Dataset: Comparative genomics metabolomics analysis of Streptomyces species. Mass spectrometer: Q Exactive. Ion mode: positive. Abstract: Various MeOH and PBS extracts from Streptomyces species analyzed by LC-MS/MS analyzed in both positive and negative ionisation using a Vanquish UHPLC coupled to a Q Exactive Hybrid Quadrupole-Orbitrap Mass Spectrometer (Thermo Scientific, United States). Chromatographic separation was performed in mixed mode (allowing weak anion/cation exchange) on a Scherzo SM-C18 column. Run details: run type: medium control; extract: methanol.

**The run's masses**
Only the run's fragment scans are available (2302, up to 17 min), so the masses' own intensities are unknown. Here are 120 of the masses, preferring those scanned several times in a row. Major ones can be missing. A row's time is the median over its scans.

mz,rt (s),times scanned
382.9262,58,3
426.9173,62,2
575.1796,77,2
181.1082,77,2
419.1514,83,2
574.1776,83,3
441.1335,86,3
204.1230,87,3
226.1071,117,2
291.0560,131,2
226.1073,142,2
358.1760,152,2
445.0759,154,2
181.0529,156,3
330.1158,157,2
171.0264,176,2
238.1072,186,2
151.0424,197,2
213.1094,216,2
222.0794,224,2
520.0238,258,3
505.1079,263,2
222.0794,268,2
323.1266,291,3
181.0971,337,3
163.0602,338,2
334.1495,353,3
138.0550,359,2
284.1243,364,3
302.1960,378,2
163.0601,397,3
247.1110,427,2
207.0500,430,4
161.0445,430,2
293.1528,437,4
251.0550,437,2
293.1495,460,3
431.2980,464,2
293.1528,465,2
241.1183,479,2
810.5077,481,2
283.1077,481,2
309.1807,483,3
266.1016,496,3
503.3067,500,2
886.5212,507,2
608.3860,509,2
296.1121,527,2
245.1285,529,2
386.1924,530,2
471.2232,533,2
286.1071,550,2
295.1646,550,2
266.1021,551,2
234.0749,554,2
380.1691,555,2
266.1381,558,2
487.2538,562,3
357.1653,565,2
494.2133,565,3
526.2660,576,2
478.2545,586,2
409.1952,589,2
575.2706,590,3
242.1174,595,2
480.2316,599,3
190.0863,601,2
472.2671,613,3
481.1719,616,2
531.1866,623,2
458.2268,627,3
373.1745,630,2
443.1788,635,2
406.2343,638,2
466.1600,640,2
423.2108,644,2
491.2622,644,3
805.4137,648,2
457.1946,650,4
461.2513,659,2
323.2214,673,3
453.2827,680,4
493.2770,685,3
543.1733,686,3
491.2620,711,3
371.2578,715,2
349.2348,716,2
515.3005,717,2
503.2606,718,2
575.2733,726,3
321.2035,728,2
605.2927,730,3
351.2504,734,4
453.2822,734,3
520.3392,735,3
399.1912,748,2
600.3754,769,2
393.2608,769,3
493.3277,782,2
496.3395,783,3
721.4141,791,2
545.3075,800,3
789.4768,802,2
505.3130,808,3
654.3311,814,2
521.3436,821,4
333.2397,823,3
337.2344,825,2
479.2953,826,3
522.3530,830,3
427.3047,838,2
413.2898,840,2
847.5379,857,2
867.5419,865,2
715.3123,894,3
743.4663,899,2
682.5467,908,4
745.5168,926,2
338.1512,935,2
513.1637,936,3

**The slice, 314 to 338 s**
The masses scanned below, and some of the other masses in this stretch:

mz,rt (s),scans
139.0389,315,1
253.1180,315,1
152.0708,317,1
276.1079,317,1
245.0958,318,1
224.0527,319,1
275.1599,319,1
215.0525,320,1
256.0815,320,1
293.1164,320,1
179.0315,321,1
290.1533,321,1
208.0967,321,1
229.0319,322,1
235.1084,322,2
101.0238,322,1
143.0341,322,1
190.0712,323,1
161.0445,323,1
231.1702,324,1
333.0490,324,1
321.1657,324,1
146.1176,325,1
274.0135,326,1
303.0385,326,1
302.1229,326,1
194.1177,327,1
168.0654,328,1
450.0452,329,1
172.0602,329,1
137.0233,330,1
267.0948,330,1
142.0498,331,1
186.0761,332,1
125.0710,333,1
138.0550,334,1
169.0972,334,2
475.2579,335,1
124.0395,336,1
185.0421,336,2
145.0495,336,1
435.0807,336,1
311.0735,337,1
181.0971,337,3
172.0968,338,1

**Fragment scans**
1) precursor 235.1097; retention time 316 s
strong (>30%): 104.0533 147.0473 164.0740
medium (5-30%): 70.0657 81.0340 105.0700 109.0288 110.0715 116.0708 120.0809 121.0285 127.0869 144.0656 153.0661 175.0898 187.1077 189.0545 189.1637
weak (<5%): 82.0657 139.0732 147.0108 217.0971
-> Losses from the precursor: C2H4O2 to 175.0898. Fragments with one fitting formula: 153.0661 C7H9N2O2+, 144.0656 C6H10NO3+, 127.0869 C6H11N2O+, 120.0809 C8H10N+, 116.0708 C5H10NO2+, 109.0288 C6H5O2+, 105.0700 C8H9+, 81.0340 C5H5O+, 70.0657 C4H8N+. Often a marker: 120.0809 (phenylalanine immonium); isomers are possible.

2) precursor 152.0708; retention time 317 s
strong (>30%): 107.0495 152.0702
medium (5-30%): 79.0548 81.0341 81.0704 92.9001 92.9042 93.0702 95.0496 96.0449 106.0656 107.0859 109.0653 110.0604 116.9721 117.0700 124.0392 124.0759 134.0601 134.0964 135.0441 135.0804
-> Composition C8H10NO2+; not identified further. Confidence 1.00.
Peak formulas, by exact mass: m/z 152.0702 precursor | m/z 135.0441 C8H7O2+ loss of NH3 | m/z 134.0601 C8H8NO+ loss of H2O | m/z 124.0759 C7H10NO+ loss of CO | m/z 124.0392 C6H6NO2+ loss of C2H4 | m/z 110.0604 C6H8NO+ loss of C2H2O | m/z 109.0653 C7H9O+ loss of HNCO | m/z 107.0495 C7H7O+ loss of CH3NO | m/z 106.0656 C7H8N+ loss of CH2O2 | m/z 96.0449 C5H6NO+ loss of C3H4O | m/z 95.0496 C6H7O+ loss of C2H3NO | m/z 93.0702 C7H9+ loss of CHNO2 | m/z 81.0704 C6H9+ loss of C2HNO2 | m/z 81.0341 C5H5O+ loss of C3H5NO | m/z 79.0548 C6H7+ loss of C2H3NO2

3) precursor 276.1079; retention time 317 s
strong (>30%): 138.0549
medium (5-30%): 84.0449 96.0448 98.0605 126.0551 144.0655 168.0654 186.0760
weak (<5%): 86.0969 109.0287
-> Composition C11H18NO7+; not identified further. Confidence 1.00.
Peak formulas, by exact mass: m/z 186.0760 C8H12NO4+ loss of C3H6O3 | m/z 168.0654 C8H10NO3+ | m/z 144.0655 C6H10NO3+ | m/z 138.0549 C7H8NO2+ | m/z 126.0551 C6H8NO2+ | m/z 109.0287 C6H5O2+ | m/z 98.0605 C5H8NO+ | m/z 96.0448 C5H6NO+ | m/z 84.0449 C4H6NO+

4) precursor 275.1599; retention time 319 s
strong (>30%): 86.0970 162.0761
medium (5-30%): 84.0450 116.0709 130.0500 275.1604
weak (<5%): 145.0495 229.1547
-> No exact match. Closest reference: Leu-Glu, CC(C)CC(N)C(=O)NC(CCC(=O)O)C(=O)O ([M+H]+ 261.1445), shifted by +14.0157 (+CH2). Ion C12H23N2O5+, neutral C12H22N2O5. Likely change: one more CH2 (methylated form or homolog). The scaffold is a hypothesis.
Peak formulas, by exact mass: m/z 275.1604 precursor | m/z 229.1547 C11H21N2O3+ loss of CH2O2 | m/z 162.0761 C6H12NO4+ | m/z 130.0500 C5H8NO3+ | m/z 116.0709 C5H10NO2+ | m/z 86.0970 C5H12N+ | m/z 84.0450 C4H6NO+

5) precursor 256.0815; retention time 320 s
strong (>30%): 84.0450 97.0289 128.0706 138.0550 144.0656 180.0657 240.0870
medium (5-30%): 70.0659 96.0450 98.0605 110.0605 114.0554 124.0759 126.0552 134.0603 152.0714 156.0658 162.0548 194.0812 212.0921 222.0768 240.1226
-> Composition C11H14NO6+; not identified further. Confidence 0.99.
Peak formulas, by exact mass: m/z 212.0921 C10H14NO4+ loss of CO2 | m/z 194.0812 C10H12NO3+ loss of CH2O3 | m/z 180.0657 C9H10NO3+ loss of C2H4O3 | m/z 162.0548 C9H8NO2+ loss of C2H6O4 | m/z 156.0658 C7H10NO3+ | m/z 152.0714 C8H10NO2+ | m/z 144.0656 C6H10NO3+ | m/z 138.0550 C7H8NO2+ | m/z 134.0603 C8H8NO+ | m/z 128.0706 C6H10NO2+ | m/z 126.0552 C6H8NO2+ | m/z 124.0759 C7H10NO+ | m/z 114.0554 C5H8NO2+ | m/z 110.0605 C6H8NO+ | m/z 98.0605 C5H8NO+ | m/z 97.0289 C5H5O2+ | m/z 96.0450 C5H6NO+ | m/z 84.0450 C4H6NO+ | m/z 70.0659 C4H8N+

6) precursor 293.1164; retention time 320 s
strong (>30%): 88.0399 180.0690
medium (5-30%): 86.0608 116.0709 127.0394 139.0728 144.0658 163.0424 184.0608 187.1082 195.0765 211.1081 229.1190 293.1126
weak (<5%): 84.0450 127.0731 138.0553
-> C11H21N2O5S+; most likely C11H20N2O5S as [M+H]+. No structure assigned. Confidence 0.81. Likely class: Carboxylic acids and derivatives.
Peak formulas, by exact mass: m/z 229.1190 C10H17N2O4+ loss of CH4OS | m/z 211.1081 C10H15N2O3+ | m/z 195.0765 C9H11N2O3+ | m/z 187.1082 C8H15N2O3+ | m/z 184.0608 C8H10NO4+ | m/z 180.0690 C6H14NO3S+ | m/z 163.0424 C6H11O3S+ | m/z 144.0658 C6H10NO3+ | m/z 127.0394 C6H7O3+ | m/z 116.0709 C5H10NO2+ | m/z 88.0399 C3H6NO2+ | m/z 86.0608 C4H8NO+

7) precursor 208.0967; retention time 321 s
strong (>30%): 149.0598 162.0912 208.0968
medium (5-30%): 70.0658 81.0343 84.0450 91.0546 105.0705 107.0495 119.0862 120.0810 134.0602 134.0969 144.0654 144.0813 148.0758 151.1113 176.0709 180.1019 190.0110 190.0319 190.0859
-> Composition C11H14NO3+; not identified further. Confidence 1.00.
Structure candidates for C11H13NO3 [M+H]+, most likely first: 16% N-acetylphenylalanine, CC(=O)NC(Cc1ccccc1)C(=O)O | 84% something else
Peak formulas, by exact mass: m/z 208.0968 precursor | m/z 190.0859 C11H12NO2+ loss of H2O | m/z 180.1019 C10H14NO2+ loss of CO | m/z 176.0709 C10H10NO2+ loss of CH4O | m/z 162.0912 C10H12NO+ loss of CH2O2 | m/z 149.0598 C9H9O2+ loss of C2H5NO | m/z 148.0758 C9H10NO+ loss of C2H4O2 | m/z 144.0813 C10H10N+ loss of CH2O2 + H2O | m/z 144.0654 C6H10NO3+ loss of C5H4 | m/z 134.0969 C9H12N+ loss of C2H2O3 | m/z 134.0602 C8H8NO+ loss of C3H6O2 | m/z 120.0810 C8H10N+ loss of C3H4O3 | m/z 119.0862 C9H11+ loss of C2H3NO3 | m/z 107.0495 C7H7O+ | m/z 105.0705 C8H9+ | m/z 91.0546 C7H7+ | m/z 84.0450 C4H6NO+ | m/z 81.0343 C5H5O+ | m/z 70.0658 C4H8N+

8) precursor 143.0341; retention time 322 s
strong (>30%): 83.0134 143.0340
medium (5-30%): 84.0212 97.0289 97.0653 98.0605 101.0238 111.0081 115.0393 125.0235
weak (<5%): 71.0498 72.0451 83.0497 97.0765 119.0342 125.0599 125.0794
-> Composition C6H7O4+; not identified further. Confidence 0.98.
Peak formulas, by exact mass: m/z 143.0340 precursor | m/z 125.0235 C6H5O3+ loss of H2O | m/z 115.0393 C5H7O3+ loss of CO | m/z 111.0081 C5H3O3+ loss of CH4O | m/z 101.0238 C4H5O3+ loss of C2H2O | m/z 97.0289 C5H5O2+ loss of CH2O2 | m/z 83.0134 C4H3O2+ loss of C2H4O2

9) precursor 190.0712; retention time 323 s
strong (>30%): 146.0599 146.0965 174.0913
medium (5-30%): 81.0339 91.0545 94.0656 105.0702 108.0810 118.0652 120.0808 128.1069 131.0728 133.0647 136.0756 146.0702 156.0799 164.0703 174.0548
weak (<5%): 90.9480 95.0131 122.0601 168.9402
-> Tentative composition C7H12NO5+. This ion alone may not settle the call. Much of the strong signal is not assigned to this ion.

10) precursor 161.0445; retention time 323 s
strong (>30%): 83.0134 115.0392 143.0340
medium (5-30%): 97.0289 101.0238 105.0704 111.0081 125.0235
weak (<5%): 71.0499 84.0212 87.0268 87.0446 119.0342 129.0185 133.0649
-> Composition C6H9O5+; not identified further. Confidence 1.00.
Peak formulas, by exact mass: m/z 143.0340 C6H7O4+ loss of H2O | m/z 125.0235 C6H5O3+ loss of 2 H2O | m/z 115.0392 C5H7O3+ loss of CH2O2 | m/z 111.0081 C5H3O3+ | m/z 101.0238 C4H5O3+ loss of C2H4O2 | m/z 97.0289 C5H5O2+ loss of CH2O2 + H2O | m/z 87.0446 C4H7O2+ loss of C2H2O3 | m/z 83.0134 C4H3O2+ loss of C2H6O3

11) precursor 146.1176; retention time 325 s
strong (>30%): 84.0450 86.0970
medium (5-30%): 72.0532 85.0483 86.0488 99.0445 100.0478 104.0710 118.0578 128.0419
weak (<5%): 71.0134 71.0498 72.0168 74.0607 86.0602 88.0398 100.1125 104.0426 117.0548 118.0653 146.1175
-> Composition C7H16NO2+; not identified further. Confidence 1.00. Likely class: Carboxylic acids and derivatives.
Peak formulas, by exact mass: m/z 146.1175 precursor | m/z 104.0710 C4H10NO2+ loss of C3H6 | m/z 86.0970 C5H12N+ loss of C2H4O2 | m/z 84.0450 C4H6NO+ | m/z 71.0134 C3H3O2+

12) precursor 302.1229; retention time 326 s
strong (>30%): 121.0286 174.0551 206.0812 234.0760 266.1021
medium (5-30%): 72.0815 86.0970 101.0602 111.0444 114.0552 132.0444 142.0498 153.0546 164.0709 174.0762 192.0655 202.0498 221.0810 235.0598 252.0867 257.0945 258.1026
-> C13H20NO7+; most likely C13H19NO7 as [M+H]+. No structure assigned. Confidence 0.93. Likely class: Carboxylic acids and derivatives.
Peak formulas, by exact mass: m/z 266.1021 C13H16NO5+ loss of 2 H2O | m/z 252.0867 C12H14NO5+ | m/z 235.0598 C12H11O5+ | m/z 234.0760 C12H12NO4+ | m/z 221.0810 C12H13O4+ | m/z 206.0812 C11H12NO3+ | m/z 202.0498 C11H8NO3+ | m/z 192.0655 C10H10NO3+ | m/z 174.0762 C7H12NO4+ | m/z 174.0551 C10H8NO2+ | m/z 164.0709 C9H10NO2+ | m/z 153.0546 C8H9O3+ | m/z 142.0498 C6H8NO3+ | m/z 132.0444 C8H6NO+ | m/z 121.0286 C7H5O2+ | m/z 114.0552 C5H8NO2+ | m/z 111.0444 C6H7O2+ | m/z 101.0602 C5H9O2+ | m/z 86.0970 C5H12N+ | m/z 72.0815 C4H10N+

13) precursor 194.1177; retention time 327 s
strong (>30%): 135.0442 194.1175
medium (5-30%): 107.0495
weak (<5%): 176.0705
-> Composition C11H16NO2+; not identified further. Confidence 1.00.
Peak formulas, by exact mass: m/z 194.1175 precursor | m/z 135.0442 C8H7O2+ loss of C3H9N | m/z 107.0495 C7H7O+ loss of C4H9NO

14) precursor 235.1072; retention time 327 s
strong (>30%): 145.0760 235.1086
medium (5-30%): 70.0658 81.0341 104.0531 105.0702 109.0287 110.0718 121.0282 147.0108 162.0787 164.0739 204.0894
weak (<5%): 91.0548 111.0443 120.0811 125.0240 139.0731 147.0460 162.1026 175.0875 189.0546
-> Losses from the precursor: C2H4O2 to 175.0875. Fragments with one fitting formula: 162.1026 C9H12N3+, 145.0760 C9H9N2+, 125.0240 C6H5O3+, 121.0282 C7H5O2+, 120.0811 C8H10N+, 111.0443 C6H7O2+, 110.0718 C5H8N3+, 109.0287 C6H5O2+, 105.0702 C8H9+, 91.0548 C7H7+, 81.0341 C5H5O+. Often a marker: 110.0718 (histidine immonium); isomers are possible.

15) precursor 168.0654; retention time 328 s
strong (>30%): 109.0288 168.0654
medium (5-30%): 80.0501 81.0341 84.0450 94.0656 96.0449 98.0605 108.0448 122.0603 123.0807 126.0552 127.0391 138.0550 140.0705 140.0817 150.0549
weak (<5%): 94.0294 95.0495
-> Composition C8H10NO3+; not identified further. Confidence 0.99.
Peak formulas, by exact mass: m/z 168.0654 precursor | m/z 150.0549 C8H8NO2+ loss of H2O | m/z 140.0705 C7H10NO2+ loss of CO | m/z 138.0550 C7H8NO2+ loss of CH2O | m/z 127.0391 C6H7O3+ loss of C2H3N | m/z 126.0552 C6H8NO2+ loss of C2H2O | m/z 122.0603 C7H8NO+ loss of CH2O2 | m/z 109.0288 C6H5O2+ loss of C2H5NO | m/z 108.0448 C6H6NO+ loss of C2H4O2 | m/z 98.0605 C5H8NO+ loss of C3H2O2 | m/z 96.0449 C5H6NO+ loss of C3H4O2 | m/z 94.0656 C6H8N+ loss of C2H2O3 | m/z 94.0294 C5H4NO+ loss of C3H6O2 | m/z 84.0450 C4H6NO+ loss of C4H4O2 | m/z 81.0341 C5H5O+ loss of C3H5NO2 | m/z 80.0501 C5H6N+ loss of C3H4O3

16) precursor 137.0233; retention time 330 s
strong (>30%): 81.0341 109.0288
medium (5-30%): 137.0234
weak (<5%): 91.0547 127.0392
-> Composition C7H5O3+; not identified further. Confidence 1.00.
Peak formulas, by exact mass: m/z 137.0234 precursor | m/z 109.0288 C6H5O2+ loss of CO | m/z 81.0341 C5H5O+ loss of C2O2

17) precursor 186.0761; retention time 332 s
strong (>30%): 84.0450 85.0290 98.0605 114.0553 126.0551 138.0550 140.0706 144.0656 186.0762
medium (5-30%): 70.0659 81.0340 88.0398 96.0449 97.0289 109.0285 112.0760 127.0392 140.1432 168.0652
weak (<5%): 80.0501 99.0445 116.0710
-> Composition C8H12NO4+; not identified further. Confidence 1.00.
Peak formulas, by exact mass: m/z 186.0762 precursor | m/z 168.0652 C8H10NO3+ loss of H2O | m/z 144.0656 C6H10NO3+ loss of C2H2O | m/z 140.0706 C7H10NO2+ loss of CH2O2 | m/z 138.0550 C7H8NO2+ loss of CH4O2 | m/z 127.0392 C6H7O3+ loss of C2H5NO | m/z 126.0551 C6H8NO2+ loss of C2H4O2 | m/z 116.0710 C5H10NO2+ loss of C3H2O2 | m/z 114.0553 C5H8NO2+ loss of C3H4O2 | m/z 112.0760 C6H10NO+ loss of C2H2O3 | m/z 109.0285 C6H5O2+ loss of C2H7NO2 | m/z 99.0445 C5H7O2+ loss of C3H5NO2 | m/z 98.0605 C5H8NO+ loss of C3H4O3 | m/z 97.0289 C5H5O2+ loss of C3H7NO2 | m/z 96.0449 C5H6NO+ loss of C3H6O3 | m/z 88.0398 C3H6NO2+ loss of C5H6O2 | m/z 85.0290 C4H5O2+ | m/z 84.0450 C4H6NO+ | m/z 81.0340 C5H5O+ | m/z 80.0501 C5H6N+ | m/z 70.0659 C4H8N+

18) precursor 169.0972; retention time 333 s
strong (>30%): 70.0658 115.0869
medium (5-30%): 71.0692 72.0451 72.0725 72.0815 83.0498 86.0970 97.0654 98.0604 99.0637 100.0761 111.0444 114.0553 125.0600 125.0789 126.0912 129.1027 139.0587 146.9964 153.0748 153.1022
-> C8H13N2O2+; most likely C8H12N2O2 as [M+H]+. No structure assigned. Confidence 0.77.
Structure candidates for C8H12N2O2 [M+H]+, most likely first: 8% Cyclo(-Ala-Pro), CC1N=C(O)C2CCCN2C1=O | 7% N-prop-2-enoylpyrrolidine-2-carboxamide, C=CC(=O)NC(=O)C1CCCN1 | 85% something else
Peak formulas, by exact mass: m/z 126.0912 C7H12NO+ loss of HNCO | m/z 125.0600 C7H9O2+ loss of CH4N2 | m/z 115.0869 C5H11N2O+ loss of C3H2O | m/z 114.0553 C5H8NO2+ loss of C3H5N | m/z 111.0444 C6H7O2+ loss of C2H6N2 | m/z 100.0761 C5H10NO+ loss of C3H3NO | m/z 98.0604 C5H8NO+ loss of C3H5NO | m/z 97.0654 C6H9O+ loss of C2H4N2O | m/z 86.0970 C5H12N+ loss of C3HNO2 | m/z 83.0498 C5H7O+ loss of C3H6N2O | m/z 72.0815 C4H10N+ loss of C4H3NO2 | m/z 72.0451 C3H6NO+ loss of C5H7NO | m/z 70.0658 C4H8N+ loss of C4H5NO2

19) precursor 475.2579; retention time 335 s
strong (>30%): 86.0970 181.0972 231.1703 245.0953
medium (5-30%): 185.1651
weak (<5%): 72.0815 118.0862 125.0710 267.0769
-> Tentative composition C21H39N4O6S+. Confidence 0.50.
Peak formulas, by exact mass: m/z 267.0769 C7H15N4O5S+ | m/z 245.0953 C10H17N2O3S+ | m/z 231.1703 C11H23N2O3+ | m/z 185.1651 C10H21N2O+ | m/z 181.0972 C9H13N2O2+ | m/z 125.0710 C6H9N2O+ | m/z 118.0862 C5H12NO2+ | m/z 86.0970 C5H12N+ | m/z 72.0815 C4H10N+

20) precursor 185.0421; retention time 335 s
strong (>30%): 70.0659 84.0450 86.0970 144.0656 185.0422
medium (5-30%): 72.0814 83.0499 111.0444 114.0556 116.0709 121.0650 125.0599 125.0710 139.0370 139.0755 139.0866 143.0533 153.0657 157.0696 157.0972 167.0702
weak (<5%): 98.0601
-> Losses from the precursor: CH2O2 to 139.0370.

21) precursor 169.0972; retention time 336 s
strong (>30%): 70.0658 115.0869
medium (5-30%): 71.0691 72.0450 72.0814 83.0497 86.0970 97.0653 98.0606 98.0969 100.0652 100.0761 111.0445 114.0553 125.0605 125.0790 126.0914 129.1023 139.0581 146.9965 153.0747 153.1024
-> C8H13N2O2+; most likely C8H12N2O2 as [M+H]+. No structure assigned. Confidence 0.76.
Structure candidates for C8H12N2O2 [M+H]+, most likely first: 8% Cyclo(-Ala-Pro), CC1N=C(O)C2CCCN2C1=O | 7% N-prop-2-enoylpyrrolidine-2-carboxamide, C=CC(=O)NC(=O)C1CCCN1 | 85% something else
Peak formulas, by exact mass: m/z 126.0914 C7H12NO+ loss of HNCO | m/z 125.0605 C7H9O2+ loss of CH4N2 | m/z 115.0869 C5H11N2O+ loss of C3H2O | m/z 114.0553 C5H8NO2+ loss of C3H5N | m/z 111.0445 C6H7O2+ loss of C2H6N2 | m/z 100.0761 C5H10NO+ loss of C3H3NO | m/z 98.0969 C6H12N+ loss of C2HNO2 | m/z 98.0606 C5H8NO+ loss of C3H5NO | m/z 97.0653 C6H9O+ loss of C2H4N2O | m/z 86.0970 C5H12N+ loss of C3HNO2 | m/z 83.0497 C5H7O+ loss of C3H6N2O | m/z 72.0814 C4H10N+ loss of C4H3NO2 | m/z 72.0450 C3H6NO+ loss of C5H7NO | m/z 70.0658 C4H8N+ loss of C4H5NO2

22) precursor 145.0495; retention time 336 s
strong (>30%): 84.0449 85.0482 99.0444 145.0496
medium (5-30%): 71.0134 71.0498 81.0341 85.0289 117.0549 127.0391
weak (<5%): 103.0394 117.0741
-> Composition C6H9O4+; not identified further. Confidence 1.00.
Peak formulas, by exact mass: m/z 145.0496 precursor | m/z 127.0391 C6H7O3+ loss of H2O | m/z 117.0549 C5H9O3+ loss of CO | m/z 103.0394 C4H7O3+ loss of C2H2O | m/z 99.0444 C5H7O2+ loss of CH2O2 | m/z 85.0289 C4H5O2+ loss of C2H4O2 | m/z 81.0341 C5H5O+ loss of CH2O2 + H2O | m/z 71.0498 C4H7O+ loss of C2H2O3 | m/z 71.0134 C3H3O2+ loss of C3H6O2

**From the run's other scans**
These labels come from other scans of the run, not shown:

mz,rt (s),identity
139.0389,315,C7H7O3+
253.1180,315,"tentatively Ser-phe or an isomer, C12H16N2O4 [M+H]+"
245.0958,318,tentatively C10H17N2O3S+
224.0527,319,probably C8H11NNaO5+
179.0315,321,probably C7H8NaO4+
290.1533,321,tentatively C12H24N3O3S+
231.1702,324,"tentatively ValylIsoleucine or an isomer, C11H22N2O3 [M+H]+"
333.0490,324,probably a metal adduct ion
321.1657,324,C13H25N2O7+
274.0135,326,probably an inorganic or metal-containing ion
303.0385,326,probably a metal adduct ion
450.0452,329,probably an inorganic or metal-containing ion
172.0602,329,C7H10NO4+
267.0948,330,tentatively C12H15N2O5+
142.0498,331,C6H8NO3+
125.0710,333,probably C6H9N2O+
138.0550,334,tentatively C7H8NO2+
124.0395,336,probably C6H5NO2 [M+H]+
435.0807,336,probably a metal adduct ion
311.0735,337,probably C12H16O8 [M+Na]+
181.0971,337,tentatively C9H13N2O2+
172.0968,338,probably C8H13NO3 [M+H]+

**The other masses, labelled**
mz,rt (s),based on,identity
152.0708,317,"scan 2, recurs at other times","C8H10NO2+ (perhaps background, or a peak's tail)"
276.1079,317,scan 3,C11H18NO7+
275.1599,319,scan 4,probably C12H22N2O5 [M+H]+
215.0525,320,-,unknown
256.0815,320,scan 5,C11H14NO6+
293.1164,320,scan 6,probably C11H20N2O5S [M+H]+
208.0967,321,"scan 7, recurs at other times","C11H14NO3+ (perhaps background, or a peak's tail)"
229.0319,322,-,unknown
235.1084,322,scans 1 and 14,unknown
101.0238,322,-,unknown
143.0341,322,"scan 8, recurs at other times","C6H7O4+ (perhaps background, or a peak's tail)"
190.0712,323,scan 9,tentatively C7H12NO5+ (the spectrum may be mixed)
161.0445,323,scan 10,C6H9O5+
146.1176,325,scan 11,C7H16NO2+
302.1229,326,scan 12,probably C13H19NO7 [M+H]+
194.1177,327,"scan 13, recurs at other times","C11H16NO2+ (perhaps background, or a peak's tail)"
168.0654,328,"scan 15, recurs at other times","C8H10NO3+ (perhaps background, or a peak's tail)"
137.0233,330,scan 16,C7H5O3+
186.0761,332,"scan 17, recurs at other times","C8H12NO4+ (perhaps background, or a peak's tail)"
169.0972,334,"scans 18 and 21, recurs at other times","probably C8H12N2O2 [M+H]+ (perhaps background, or a peak's tail)"
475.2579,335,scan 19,tentatively C21H39N4O6S+
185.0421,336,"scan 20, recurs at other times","unknown (perhaps background, or a peak's tail)"
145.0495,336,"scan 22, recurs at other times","C6H9O4+ (perhaps background, or a peak's tail)"